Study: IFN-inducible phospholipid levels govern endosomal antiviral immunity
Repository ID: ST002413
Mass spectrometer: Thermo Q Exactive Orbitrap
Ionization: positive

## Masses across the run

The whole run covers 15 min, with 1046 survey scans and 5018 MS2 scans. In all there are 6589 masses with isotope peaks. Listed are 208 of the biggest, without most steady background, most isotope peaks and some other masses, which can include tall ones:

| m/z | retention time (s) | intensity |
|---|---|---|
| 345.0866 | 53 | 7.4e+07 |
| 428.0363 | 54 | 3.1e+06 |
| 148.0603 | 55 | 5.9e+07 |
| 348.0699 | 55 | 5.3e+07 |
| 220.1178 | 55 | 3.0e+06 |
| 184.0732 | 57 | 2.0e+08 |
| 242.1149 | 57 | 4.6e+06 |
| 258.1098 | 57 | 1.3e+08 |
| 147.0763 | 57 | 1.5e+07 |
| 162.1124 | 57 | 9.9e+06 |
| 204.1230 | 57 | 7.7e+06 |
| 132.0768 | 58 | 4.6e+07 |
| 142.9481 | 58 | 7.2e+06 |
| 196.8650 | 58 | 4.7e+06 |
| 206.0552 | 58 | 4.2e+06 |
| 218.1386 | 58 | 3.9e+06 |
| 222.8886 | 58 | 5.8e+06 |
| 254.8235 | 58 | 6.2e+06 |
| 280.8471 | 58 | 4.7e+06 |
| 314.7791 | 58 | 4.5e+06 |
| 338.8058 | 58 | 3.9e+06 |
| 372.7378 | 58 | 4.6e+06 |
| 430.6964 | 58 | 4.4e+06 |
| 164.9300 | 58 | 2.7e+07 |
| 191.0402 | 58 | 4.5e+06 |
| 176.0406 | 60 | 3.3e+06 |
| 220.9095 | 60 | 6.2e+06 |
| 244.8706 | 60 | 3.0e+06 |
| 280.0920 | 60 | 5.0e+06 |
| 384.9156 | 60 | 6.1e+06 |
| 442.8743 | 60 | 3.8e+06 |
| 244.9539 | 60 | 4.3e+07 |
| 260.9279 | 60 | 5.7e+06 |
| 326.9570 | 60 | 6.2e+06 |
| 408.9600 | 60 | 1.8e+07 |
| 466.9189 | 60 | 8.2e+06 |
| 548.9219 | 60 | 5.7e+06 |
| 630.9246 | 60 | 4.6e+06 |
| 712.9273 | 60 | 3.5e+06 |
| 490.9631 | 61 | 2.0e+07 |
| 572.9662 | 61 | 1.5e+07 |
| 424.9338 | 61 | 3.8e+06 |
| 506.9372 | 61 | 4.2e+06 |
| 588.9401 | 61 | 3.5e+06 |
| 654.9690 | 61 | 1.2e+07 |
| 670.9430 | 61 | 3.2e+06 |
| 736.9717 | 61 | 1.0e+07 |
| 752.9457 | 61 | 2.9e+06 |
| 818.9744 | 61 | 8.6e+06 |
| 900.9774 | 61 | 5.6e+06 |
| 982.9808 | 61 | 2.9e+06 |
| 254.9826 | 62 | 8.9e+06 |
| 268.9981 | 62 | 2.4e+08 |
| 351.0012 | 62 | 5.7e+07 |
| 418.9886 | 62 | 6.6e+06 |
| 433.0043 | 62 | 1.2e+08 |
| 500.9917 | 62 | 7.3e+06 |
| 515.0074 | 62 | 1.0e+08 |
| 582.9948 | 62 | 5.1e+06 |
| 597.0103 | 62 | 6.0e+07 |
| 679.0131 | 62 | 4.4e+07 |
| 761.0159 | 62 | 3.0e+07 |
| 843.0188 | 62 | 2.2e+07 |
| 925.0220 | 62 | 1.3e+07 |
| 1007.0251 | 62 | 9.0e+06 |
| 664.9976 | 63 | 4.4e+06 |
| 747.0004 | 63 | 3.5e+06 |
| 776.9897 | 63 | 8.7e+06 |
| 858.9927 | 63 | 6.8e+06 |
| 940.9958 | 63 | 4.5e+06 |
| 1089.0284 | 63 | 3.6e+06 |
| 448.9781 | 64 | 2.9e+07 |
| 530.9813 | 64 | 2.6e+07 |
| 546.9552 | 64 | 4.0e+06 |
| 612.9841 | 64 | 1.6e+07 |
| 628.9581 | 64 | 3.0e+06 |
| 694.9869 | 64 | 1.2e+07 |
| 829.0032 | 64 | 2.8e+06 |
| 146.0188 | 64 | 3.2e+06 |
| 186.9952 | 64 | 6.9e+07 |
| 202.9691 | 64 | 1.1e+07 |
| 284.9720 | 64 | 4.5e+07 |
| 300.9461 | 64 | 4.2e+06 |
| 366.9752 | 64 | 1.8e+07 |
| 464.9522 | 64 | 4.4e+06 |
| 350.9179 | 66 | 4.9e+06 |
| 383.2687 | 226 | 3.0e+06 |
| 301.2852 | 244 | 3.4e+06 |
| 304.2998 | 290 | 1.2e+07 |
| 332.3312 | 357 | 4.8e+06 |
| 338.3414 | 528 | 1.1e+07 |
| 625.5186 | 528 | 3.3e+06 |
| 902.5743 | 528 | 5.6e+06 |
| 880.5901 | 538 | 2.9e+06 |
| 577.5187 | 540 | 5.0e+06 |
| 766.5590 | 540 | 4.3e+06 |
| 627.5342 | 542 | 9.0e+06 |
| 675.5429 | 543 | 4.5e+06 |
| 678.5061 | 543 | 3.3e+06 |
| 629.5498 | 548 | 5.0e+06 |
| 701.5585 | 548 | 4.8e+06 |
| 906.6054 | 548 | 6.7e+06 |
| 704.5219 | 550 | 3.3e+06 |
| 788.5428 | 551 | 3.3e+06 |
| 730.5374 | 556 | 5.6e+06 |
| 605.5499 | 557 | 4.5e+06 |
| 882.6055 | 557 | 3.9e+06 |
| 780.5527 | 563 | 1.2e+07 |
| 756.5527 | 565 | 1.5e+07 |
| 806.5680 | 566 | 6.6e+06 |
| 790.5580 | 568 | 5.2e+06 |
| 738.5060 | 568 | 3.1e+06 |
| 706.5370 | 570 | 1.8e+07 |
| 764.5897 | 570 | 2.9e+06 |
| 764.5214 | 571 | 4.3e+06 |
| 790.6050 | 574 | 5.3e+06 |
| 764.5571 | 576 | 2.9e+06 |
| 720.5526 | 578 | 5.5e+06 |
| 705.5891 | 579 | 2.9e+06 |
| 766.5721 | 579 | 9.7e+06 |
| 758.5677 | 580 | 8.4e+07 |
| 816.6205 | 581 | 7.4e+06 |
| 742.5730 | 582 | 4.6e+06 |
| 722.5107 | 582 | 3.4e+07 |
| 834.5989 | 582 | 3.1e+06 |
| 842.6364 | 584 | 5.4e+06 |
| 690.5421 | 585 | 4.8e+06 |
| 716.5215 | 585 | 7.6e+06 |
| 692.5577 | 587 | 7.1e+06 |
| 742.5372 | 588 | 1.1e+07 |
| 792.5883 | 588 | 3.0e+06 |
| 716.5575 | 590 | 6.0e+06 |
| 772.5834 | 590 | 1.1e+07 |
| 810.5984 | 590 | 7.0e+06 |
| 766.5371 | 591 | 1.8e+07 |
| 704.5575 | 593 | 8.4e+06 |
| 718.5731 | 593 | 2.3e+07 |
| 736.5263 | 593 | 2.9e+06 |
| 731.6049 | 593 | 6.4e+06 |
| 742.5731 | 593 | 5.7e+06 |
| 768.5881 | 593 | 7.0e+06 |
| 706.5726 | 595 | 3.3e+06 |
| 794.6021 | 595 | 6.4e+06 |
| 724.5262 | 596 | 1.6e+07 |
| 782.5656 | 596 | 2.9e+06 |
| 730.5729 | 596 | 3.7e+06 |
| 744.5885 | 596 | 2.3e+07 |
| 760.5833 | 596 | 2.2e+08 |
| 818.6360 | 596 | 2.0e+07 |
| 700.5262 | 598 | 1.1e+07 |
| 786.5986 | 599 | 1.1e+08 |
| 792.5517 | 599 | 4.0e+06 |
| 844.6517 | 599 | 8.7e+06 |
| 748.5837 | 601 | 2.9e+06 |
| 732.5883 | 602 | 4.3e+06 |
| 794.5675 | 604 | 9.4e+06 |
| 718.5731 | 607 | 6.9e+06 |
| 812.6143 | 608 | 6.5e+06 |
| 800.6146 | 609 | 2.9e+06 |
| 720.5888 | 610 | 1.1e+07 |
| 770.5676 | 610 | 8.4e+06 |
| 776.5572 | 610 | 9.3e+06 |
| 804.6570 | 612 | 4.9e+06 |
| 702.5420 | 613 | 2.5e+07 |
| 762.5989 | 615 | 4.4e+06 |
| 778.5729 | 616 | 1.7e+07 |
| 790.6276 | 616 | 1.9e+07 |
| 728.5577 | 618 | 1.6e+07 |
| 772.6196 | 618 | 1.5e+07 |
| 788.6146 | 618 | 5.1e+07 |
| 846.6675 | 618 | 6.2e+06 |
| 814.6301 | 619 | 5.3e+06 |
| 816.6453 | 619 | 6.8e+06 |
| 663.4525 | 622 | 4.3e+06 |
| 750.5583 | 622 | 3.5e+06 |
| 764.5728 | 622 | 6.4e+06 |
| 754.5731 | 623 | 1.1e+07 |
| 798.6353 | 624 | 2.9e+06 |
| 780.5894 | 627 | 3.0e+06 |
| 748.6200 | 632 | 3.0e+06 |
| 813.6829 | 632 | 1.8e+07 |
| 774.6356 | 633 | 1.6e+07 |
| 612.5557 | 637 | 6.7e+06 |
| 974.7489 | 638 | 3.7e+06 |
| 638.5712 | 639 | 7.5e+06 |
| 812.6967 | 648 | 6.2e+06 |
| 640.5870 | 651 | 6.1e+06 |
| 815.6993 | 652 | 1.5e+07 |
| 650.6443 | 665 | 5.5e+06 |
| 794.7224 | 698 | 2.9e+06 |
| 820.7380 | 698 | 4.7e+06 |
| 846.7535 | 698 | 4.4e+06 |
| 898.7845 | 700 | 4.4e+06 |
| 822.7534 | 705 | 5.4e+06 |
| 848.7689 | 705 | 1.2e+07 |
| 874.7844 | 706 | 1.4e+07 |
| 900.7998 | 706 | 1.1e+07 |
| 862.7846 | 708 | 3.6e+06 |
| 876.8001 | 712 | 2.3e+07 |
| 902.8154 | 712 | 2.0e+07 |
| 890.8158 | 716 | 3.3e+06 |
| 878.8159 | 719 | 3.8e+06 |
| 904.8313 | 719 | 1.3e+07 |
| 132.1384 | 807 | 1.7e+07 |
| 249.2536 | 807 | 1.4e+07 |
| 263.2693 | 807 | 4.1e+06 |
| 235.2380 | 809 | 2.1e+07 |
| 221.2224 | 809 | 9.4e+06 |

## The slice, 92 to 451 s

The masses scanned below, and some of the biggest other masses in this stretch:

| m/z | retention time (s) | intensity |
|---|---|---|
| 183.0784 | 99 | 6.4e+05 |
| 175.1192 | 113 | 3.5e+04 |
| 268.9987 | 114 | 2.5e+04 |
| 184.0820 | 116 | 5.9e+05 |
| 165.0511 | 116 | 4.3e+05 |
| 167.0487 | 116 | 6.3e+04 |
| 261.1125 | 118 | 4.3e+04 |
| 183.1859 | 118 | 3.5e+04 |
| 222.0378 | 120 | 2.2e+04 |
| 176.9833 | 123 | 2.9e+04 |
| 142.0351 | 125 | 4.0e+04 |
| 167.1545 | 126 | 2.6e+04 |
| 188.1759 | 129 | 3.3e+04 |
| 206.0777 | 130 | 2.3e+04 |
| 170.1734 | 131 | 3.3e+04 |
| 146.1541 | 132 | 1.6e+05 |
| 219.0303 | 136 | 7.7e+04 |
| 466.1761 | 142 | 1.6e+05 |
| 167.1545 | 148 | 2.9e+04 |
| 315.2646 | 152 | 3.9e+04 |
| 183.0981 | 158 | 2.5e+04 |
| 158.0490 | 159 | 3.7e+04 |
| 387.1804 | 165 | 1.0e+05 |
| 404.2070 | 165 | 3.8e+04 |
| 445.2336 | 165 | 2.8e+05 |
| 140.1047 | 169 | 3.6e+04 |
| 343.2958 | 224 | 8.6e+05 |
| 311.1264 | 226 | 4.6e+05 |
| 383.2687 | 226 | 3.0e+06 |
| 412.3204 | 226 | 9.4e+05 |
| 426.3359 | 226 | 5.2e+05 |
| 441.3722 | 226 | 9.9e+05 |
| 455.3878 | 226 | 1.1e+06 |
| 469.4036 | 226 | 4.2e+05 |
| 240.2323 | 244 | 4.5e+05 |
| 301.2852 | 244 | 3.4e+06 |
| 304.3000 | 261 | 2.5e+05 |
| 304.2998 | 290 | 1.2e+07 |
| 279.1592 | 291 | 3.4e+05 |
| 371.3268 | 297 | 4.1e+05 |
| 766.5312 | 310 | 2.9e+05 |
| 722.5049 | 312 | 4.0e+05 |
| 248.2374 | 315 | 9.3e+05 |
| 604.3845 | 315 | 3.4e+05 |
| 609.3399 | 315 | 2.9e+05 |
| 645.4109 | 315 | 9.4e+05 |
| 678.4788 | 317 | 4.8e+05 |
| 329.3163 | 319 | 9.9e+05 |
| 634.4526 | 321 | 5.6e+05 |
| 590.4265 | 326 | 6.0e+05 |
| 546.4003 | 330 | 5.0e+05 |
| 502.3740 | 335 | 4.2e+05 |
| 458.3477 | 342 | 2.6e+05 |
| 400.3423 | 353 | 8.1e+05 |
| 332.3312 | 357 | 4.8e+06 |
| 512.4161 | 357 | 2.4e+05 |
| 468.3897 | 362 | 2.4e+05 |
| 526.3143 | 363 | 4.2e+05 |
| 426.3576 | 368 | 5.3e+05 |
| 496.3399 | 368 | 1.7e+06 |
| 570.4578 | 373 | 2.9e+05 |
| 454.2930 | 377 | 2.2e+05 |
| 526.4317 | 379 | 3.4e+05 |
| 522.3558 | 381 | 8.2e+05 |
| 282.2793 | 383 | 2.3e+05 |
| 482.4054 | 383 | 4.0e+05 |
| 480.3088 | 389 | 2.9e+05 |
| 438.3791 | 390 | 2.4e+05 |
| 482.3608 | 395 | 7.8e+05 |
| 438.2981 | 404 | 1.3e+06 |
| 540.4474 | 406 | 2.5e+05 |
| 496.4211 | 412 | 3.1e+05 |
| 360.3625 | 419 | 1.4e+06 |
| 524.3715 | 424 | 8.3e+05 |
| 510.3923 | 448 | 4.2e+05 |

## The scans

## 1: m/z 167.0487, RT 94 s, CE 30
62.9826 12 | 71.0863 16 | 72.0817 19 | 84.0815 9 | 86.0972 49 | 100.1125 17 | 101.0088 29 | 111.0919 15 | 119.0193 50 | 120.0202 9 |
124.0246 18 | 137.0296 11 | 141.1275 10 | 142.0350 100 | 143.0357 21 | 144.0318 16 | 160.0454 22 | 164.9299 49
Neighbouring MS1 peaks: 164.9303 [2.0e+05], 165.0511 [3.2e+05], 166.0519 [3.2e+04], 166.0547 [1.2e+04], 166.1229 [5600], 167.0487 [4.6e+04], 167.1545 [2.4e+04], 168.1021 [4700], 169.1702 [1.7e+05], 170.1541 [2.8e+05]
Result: Fragments with one fitting formula: 72.0817 C4H10N+, 71.0863 C5H11+. Formula: undetermined. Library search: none.

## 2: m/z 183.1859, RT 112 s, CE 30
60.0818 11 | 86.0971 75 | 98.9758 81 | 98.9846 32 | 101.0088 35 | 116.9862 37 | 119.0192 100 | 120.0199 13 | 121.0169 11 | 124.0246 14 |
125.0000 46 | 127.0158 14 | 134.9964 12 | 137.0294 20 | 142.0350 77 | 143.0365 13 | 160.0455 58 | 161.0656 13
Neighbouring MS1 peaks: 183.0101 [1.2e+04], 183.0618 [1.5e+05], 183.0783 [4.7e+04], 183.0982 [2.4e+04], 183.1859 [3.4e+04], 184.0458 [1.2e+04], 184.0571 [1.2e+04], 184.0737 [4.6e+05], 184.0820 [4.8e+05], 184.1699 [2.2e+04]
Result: Ion formula probably C11H23N2+. This spectrum alone may not be enough to confirm it. Much of the strong signal is not assigned to this ion. The spectrum may be mixed.

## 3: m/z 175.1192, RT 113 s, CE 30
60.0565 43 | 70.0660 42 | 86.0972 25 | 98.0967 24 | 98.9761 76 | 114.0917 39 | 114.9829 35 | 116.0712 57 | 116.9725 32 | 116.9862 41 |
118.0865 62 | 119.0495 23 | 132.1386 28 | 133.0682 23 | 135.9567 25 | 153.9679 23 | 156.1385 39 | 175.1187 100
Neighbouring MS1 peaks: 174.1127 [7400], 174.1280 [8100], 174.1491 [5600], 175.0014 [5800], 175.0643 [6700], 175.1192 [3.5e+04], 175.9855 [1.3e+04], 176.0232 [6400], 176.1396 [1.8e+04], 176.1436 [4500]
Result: Ion C6H15N4O2+, likely [M+H]+ of C6H14N4O2; structure open.

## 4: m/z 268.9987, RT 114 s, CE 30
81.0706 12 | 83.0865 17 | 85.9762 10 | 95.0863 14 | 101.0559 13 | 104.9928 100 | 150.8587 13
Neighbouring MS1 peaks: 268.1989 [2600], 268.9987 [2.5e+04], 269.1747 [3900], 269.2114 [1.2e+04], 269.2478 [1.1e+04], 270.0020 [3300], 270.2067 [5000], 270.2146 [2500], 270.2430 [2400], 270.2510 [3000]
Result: Likely salt cluster ion: C6H9O6Na4+. The spectrum may be mixed.

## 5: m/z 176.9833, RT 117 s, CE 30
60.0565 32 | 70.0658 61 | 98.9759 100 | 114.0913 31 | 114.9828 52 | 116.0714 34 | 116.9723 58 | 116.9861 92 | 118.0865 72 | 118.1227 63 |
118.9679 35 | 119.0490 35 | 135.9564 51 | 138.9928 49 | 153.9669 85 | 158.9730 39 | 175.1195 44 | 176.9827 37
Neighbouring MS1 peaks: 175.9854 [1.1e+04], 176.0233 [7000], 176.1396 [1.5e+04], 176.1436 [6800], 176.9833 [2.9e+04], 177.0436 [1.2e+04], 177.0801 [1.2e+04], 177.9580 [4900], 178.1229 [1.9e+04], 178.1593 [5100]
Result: Losses from the precursor: H2O to 158.9730. Formula: undetermined. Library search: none. The spectrum may be mixed.

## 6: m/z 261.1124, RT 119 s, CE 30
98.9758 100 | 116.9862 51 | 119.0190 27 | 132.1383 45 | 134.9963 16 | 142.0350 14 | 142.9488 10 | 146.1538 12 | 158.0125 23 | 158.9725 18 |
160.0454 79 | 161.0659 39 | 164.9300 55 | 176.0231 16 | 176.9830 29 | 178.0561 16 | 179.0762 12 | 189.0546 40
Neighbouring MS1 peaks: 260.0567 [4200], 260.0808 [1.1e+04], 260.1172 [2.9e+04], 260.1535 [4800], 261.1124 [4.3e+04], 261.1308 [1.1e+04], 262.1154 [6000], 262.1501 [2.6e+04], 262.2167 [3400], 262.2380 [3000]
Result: Fragments with one fitting formula: 132.1383 C7H18NO+. Formula: undetermined. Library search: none.

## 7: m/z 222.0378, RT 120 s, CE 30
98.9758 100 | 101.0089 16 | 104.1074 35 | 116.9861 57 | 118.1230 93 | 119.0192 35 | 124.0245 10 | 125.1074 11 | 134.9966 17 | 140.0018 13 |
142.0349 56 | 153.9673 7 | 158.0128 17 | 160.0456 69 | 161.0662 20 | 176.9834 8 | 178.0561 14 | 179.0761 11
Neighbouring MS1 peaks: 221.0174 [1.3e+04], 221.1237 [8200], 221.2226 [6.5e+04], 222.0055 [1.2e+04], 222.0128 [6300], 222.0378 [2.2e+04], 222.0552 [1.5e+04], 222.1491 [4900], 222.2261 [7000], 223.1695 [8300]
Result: Formula: undetermined. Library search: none. The spectrum may be mixed.

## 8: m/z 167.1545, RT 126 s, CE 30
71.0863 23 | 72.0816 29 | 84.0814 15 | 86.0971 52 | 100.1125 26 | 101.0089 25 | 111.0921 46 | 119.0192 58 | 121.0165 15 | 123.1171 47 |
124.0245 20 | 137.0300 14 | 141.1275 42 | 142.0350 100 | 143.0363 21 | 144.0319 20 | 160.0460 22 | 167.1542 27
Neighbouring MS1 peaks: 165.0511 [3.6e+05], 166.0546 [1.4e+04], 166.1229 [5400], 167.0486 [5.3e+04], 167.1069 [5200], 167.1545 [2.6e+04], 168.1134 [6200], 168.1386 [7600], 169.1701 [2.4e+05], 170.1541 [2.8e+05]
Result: Composition C10H19N2+; not identified further. A better scan would help confirm this. Much of the strong signal is not assigned to this ion. The spectrum may be mixed.

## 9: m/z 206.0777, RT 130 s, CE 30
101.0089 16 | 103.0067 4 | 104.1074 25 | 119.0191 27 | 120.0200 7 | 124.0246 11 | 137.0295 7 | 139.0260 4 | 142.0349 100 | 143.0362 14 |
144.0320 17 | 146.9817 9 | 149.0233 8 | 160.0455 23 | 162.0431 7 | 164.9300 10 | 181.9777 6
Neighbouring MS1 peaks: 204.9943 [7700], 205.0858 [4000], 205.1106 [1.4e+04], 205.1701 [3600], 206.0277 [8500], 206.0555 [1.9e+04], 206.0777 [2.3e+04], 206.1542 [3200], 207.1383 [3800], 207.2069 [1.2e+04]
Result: Likely magnesium adduct ion: MgC8H12N3O2+. The spectrum may be mixed.

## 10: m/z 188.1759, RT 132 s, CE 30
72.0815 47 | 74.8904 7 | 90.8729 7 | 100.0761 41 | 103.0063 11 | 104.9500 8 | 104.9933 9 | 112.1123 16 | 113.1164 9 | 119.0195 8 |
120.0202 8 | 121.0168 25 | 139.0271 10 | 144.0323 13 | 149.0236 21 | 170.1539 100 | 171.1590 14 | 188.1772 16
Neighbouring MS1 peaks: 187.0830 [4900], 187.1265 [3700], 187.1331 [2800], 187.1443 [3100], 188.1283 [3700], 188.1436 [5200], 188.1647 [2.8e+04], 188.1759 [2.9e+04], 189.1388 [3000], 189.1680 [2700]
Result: Ion formula probably C9H22N3O+. Much of the strong signal is not assigned to this ion. The spectrum may be mixed.

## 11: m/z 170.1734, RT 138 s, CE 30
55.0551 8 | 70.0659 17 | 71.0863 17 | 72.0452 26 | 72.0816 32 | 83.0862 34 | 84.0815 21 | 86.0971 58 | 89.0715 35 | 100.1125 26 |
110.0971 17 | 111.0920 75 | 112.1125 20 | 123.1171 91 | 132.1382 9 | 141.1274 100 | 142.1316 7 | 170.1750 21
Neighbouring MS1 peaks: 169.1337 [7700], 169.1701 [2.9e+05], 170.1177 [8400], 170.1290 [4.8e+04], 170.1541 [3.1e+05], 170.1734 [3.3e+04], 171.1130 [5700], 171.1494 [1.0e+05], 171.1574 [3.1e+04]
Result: Formula: undetermined. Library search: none. The spectrum may be mixed.

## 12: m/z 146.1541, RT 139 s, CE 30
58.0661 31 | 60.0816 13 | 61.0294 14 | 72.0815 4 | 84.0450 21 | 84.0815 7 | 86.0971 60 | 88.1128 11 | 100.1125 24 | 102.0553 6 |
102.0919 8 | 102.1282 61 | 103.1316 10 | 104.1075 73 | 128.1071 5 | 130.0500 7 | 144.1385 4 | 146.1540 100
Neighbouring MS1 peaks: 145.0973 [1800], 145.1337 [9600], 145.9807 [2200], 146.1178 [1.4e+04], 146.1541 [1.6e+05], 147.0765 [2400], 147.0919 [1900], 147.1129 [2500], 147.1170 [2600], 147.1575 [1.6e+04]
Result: Ion C8H20NO+, likely [M+H]+ of C8H19NO; structure open.
Assigned peaks:
- m/z 146.1540 precursor
- m/z 104.1075 C5H14NO+
- m/z 102.1282 C6H16N+
- m/z 102.0919 C5H12NO+
- m/z 100.1125 C6H14N+
- m/z 88.1128 C5H14N+
- m/z 86.0971 C5H12N+
- m/z 84.0815 C5H10N+
- m/z 72.0815 C4H10N+
- m/z 60.0816 C3H10N+
- m/z 58.0661 C3H8N+

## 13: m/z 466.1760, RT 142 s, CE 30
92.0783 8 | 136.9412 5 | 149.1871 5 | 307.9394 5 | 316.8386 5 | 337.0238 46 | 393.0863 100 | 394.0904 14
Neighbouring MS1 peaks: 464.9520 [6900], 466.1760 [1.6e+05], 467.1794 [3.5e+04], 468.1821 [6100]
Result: Formula: undetermined. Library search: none.

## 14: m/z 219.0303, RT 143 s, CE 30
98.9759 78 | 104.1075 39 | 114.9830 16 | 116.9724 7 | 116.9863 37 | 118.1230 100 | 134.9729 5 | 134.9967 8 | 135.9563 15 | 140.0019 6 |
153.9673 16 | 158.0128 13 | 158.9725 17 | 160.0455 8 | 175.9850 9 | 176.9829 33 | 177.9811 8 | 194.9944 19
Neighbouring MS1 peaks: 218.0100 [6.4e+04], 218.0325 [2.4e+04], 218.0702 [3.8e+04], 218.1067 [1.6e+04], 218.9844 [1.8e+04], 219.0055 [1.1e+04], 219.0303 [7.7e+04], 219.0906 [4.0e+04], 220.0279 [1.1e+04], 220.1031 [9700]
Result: Losses from the precursor: C3H6 to 176.9829. Formula: undetermined. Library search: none. The spectrum may be mixed.

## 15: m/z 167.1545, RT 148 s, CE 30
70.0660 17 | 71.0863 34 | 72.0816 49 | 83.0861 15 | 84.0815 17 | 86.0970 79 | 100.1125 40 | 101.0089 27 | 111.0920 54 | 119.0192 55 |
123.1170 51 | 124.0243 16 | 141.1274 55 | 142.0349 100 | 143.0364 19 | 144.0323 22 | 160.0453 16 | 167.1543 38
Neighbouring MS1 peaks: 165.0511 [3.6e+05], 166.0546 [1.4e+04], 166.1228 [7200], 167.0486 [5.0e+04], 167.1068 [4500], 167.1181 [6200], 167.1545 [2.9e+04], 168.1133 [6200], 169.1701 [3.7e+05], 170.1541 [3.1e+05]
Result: Composition C10H19N2+; not identified further. A better scan would help confirm this. The spectrum may be mixed.
Assigned peaks:
- m/z 167.1543 precursor
- m/z 123.1170 C9H15+
- m/z 111.0920 C6H11N2+
- m/z 100.1125 C6H14N+
- m/z 86.0970 C5H12N+
- m/z 84.0815 C5H10N+
- m/z 83.0861 C6H11+
- m/z 72.0816 C4H10N+
- m/z 71.0863 C5H11+
- m/z 70.0660 C4H8N+

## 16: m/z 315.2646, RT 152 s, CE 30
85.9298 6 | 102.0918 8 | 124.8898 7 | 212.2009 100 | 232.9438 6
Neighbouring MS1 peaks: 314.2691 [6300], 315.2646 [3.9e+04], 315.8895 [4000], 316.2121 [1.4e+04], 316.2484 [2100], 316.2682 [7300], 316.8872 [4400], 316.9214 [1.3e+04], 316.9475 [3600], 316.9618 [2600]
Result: Ion formula probably C17H35N2O3+.
Candidates, with the chance of each:
- carboxymethyl-[3-(decanoylamino)propyl]-dimethylazanium, CCCCCCCCCC(=O)NCCC[N+](C)(C)CC(=O)O as [M]+ (0.12)
- 2-[3-(decanoylamino)propyl-dimethylazaniumyl]acetate, CCCCCCCCCC(=O)NCCC[N+](C)(C)CC(=O)[O-] as [M+H]+ (0.04)
- not listed (0.84)
Assigned peaks:
- m/z 212.2009 C13H26NO+
- m/z 102.0918 C5H12NO+

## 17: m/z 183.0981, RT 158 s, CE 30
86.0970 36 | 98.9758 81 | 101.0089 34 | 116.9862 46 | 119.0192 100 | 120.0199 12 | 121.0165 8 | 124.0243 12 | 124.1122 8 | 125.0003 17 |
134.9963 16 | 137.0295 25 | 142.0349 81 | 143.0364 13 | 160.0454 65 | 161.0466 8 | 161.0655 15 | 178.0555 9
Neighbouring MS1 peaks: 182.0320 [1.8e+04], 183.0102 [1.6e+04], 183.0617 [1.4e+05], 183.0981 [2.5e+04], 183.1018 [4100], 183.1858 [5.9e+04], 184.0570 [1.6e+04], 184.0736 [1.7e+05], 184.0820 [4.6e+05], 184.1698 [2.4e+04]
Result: Formula: undetermined. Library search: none. The spectrum may be mixed.

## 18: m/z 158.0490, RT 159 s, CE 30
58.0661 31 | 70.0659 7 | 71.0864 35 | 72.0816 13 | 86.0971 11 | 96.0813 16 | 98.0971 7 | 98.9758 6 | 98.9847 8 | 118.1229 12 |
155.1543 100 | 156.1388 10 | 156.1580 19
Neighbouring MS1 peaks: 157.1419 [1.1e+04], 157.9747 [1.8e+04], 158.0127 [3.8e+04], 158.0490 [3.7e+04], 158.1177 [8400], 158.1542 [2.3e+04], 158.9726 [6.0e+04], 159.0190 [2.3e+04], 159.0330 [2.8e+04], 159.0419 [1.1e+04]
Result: Fragments with one fitting formula: 70.0659 C4H8N+. Formula: undetermined. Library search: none. The spectrum may be mixed.

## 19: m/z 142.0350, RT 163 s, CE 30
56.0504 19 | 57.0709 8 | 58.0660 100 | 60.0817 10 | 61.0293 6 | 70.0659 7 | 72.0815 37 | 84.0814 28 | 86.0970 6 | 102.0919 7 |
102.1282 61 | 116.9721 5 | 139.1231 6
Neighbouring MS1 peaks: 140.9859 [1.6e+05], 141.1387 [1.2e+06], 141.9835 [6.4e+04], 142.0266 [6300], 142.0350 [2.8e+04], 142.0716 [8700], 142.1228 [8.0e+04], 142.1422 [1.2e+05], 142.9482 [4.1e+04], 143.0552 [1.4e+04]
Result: Fragments with one fitting formula: 56.0504 C3H6N+. Formula: undetermined. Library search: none. The spectrum may be mixed.

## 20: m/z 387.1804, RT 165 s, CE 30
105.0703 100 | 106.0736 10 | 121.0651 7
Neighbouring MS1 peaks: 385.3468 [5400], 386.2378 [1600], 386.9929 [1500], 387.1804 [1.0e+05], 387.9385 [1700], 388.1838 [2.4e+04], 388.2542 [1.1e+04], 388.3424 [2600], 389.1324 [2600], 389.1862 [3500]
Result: Tentatively Cc1ccc(C2OC3COC(c4ccc(C)cc4)OC3C(C(O)CO)O2)cc1 (C22H26O6, [M+H]+).
Candidates for C22H26O6 [M+H]+, with the chance of each:
- Cc1ccc(C2OC3COC(c4ccc(C)cc4)OC3C(C(O)CO)O2)cc1 (0.51)
- Cc1ccc(C2OCC(C3OC(c4ccc(C)cc4)OC3C(O)CO)O2)cc1 (0.05)
- Cc1ccc(C2OCC(C(O)C(O)C3COC(c4ccc(C)cc4)O3)O2)cc1 (0.04)
- not listed (0.40)
Assigned peaks:
- m/z 121.0651 C8H9O+
- m/z 105.0703 C8H9+

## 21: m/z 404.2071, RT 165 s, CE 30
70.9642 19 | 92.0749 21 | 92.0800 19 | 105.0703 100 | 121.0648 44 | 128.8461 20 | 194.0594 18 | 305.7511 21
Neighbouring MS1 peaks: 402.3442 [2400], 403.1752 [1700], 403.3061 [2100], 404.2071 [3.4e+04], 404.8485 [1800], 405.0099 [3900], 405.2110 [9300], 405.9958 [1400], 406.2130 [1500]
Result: Appears at about the same time as scan 20, and together they fit one molecule, C22H26O6, as [M+H]+ there and [M+NH4]+ here. So this ion is probably C22H30NO6+.
Assigned peaks:
- m/z 121.0648 C8H9O+
- m/z 105.0703 C8H9+

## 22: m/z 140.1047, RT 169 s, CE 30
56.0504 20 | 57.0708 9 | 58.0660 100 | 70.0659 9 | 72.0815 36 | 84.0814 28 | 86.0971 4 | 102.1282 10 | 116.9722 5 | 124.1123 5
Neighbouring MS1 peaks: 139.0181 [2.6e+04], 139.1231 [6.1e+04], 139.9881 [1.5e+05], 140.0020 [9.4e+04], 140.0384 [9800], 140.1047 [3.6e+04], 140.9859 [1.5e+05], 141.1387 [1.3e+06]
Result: Ion formula probably C6H15NNaO+. The spectrum may be mixed.
Candidates for C6H15NO [M+Na]+, with the chance of each:
- N,N-Diethylethanolamine, CCN(CC)CCO (0.15)
- not listed (0.85)
Assigned peaks:
- m/z 86.0971 C5H12N+
- m/z 84.0814 C5H10N+
- m/z 72.0815 C4H10N+
- m/z 70.0659 C4H8N+
- m/z 58.0660 C3H8N+
- m/z 57.0708 C4H9+
- m/z 56.0504 C3H6N+

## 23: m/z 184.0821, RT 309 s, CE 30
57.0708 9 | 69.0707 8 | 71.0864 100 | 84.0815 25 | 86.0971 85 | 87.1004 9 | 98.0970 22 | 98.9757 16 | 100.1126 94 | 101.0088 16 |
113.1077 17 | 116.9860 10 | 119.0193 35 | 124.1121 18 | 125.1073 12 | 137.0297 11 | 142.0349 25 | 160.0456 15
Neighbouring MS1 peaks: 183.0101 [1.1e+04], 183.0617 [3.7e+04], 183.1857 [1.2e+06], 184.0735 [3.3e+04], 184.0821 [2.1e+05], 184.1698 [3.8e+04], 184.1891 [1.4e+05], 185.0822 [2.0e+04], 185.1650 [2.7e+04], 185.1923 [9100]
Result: Fragments with one fitting formula: 113.1077 C6H13N2+. Formula: undetermined. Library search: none. The spectrum may be mixed.

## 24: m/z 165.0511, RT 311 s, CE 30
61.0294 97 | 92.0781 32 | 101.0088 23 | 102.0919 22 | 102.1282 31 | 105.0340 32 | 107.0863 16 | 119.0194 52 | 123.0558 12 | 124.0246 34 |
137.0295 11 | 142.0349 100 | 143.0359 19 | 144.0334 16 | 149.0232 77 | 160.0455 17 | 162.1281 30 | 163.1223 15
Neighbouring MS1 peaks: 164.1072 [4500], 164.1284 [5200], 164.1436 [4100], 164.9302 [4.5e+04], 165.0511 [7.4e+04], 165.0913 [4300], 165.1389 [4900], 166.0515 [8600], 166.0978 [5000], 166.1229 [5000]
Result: Fragments with one fitting formula: 61.0294 C2H5O2+. Formula: undetermined. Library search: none.

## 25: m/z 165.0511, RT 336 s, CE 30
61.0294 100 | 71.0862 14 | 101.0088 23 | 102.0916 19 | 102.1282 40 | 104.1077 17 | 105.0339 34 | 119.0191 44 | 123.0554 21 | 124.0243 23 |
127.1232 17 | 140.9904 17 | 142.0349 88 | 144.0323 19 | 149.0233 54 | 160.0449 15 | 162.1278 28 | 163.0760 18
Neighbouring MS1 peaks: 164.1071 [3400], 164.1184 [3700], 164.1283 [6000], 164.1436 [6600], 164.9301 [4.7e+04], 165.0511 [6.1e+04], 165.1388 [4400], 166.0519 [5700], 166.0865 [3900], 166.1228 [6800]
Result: Fragments with one fitting formula: 61.0294 C2H5O2+. Formula: undetermined. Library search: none. The spectrum may be mixed.

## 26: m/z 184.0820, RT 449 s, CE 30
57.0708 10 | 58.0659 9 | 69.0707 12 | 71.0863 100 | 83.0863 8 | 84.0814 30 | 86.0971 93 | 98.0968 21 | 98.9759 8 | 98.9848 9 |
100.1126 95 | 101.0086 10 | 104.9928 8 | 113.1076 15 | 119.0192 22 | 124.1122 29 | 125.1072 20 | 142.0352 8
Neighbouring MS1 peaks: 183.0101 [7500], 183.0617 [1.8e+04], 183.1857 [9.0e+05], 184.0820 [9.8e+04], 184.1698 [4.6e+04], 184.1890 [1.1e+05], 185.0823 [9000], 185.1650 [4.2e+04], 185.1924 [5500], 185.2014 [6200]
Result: Fragments with one fitting formula: 113.1076 C6H13N2+. Formula: undetermined. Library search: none. The spectrum may be mixed.

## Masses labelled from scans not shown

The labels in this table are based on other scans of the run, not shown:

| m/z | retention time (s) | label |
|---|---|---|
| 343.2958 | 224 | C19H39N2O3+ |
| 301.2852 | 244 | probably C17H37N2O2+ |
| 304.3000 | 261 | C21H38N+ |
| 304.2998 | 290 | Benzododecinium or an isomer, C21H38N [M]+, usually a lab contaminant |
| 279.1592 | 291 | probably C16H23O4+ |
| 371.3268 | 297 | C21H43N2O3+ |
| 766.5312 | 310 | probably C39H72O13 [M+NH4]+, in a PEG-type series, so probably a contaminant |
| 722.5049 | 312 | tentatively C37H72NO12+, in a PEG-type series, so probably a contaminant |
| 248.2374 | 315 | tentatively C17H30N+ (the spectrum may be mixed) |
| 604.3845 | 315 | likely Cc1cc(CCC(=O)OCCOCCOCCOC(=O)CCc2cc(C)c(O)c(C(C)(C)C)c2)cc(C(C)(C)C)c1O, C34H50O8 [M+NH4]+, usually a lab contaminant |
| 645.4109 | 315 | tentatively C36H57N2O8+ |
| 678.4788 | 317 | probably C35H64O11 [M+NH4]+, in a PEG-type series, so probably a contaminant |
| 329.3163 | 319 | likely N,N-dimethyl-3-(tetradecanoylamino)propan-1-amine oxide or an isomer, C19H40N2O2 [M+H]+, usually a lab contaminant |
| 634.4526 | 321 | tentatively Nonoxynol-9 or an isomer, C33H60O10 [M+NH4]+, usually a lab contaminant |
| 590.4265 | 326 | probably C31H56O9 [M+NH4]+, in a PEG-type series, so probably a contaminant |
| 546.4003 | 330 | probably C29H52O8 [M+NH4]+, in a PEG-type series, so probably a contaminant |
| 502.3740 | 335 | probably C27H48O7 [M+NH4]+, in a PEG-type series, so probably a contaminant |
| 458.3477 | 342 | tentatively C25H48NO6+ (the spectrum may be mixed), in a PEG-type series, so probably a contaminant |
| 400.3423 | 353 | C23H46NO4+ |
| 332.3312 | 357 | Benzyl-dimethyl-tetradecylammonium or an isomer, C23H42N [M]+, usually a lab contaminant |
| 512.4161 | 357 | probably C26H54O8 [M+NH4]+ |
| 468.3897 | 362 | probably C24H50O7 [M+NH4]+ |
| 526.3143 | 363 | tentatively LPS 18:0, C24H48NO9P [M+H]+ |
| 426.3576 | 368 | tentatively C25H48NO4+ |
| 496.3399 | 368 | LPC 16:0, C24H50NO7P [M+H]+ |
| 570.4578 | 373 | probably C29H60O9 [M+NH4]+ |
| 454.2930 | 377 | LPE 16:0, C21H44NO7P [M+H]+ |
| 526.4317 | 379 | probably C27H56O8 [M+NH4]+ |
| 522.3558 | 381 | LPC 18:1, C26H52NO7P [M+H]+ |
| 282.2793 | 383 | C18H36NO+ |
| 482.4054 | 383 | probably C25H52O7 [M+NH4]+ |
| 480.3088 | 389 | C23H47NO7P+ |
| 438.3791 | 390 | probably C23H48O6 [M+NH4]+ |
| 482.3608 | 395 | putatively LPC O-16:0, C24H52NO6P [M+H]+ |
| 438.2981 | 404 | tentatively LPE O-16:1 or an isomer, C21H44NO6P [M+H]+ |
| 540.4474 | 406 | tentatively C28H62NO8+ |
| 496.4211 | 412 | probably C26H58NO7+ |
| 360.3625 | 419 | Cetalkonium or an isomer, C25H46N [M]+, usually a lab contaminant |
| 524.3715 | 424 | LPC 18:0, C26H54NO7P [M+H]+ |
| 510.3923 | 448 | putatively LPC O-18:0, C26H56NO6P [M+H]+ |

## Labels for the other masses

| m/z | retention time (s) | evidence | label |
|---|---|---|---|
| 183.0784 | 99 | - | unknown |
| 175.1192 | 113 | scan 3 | probably C6H14N4O2 [M+H]+ |
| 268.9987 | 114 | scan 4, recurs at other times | probably a salt cluster ion (perhaps background, or a peak's tail) |
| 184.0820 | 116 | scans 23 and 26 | unknown |
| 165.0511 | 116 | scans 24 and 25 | unknown |
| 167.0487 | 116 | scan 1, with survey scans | probably an isotope peak of 165.0511 |
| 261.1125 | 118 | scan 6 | unknown |
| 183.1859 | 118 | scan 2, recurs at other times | tentatively C11H23N2+ (the spectrum may be mixed) (perhaps background, or a peak's tail) |
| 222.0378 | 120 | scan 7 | unknown |
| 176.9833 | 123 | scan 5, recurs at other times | unknown (perhaps background, or a peak's tail) |
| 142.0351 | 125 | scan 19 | unknown |
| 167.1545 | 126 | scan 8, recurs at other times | probably C10H19N2+ (the spectrum may be mixed) (perhaps background, or a peak's tail) |
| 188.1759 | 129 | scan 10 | tentatively C9H22N3O+ (the spectrum may be mixed) |
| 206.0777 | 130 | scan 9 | probably a magnesium adduct ion |
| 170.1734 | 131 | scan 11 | unknown |
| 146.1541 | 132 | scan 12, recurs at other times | probably C8H19NO [M+H]+ (perhaps background, or a peak's tail) |
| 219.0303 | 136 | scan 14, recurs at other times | unknown (perhaps background, or a peak's tail) |
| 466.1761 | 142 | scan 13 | unknown |
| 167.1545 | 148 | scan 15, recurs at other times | probably C10H19N2+ (the spectrum may be mixed) (perhaps background, or a peak's tail) |
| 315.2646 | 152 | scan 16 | tentatively C17H35N2O3+ |
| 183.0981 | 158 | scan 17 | unknown |
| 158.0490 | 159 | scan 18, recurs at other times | unknown (perhaps background, or a peak's tail) |
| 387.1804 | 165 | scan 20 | tentatively Cc1ccc(C2OC3COC(c4ccc(C)cc4)OC3C(C(O)CO)O2)cc1, C22H26O6 [M+H]+ |
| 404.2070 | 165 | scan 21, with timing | probably [M+NH4]+ of the molecule that gives 387.1804 (C22H26O6) |
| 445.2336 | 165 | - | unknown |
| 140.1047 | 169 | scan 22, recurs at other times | tentatively C6H15NNaO+ (the spectrum may be mixed) (perhaps background, or a peak's tail) |
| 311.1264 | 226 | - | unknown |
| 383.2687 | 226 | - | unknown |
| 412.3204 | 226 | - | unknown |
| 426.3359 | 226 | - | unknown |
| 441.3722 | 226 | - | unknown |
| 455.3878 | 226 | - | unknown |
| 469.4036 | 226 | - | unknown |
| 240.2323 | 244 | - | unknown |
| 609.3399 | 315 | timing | probably [M+Na]+ of the molecule that gives 604.3845 (C34H50O8), usually a lab contaminant |

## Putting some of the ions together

- At 165 s, 2 masses probably come from one molecule, tentatively Cc1ccc(C2OC3COC(c4ccc(C)cc4)OC3C(C(O)CO)O2)cc1 (C22H26O6): 387.1804 [M+H]+ and 404.2070 [M+NH4]+.
- At 315 s, 2 masses probably come from one molecule, likely Cc1cc(CCC(=O)OCCOCCOCCOC(=O)CCc2cc(C)c(O)c(C(C)(C)C)c2)cc(C(C)(C)C)c1O (C34H50O8), usually a lab contaminant: 604.3845 [M+NH4]+ and 609.3399 [M+Na]+.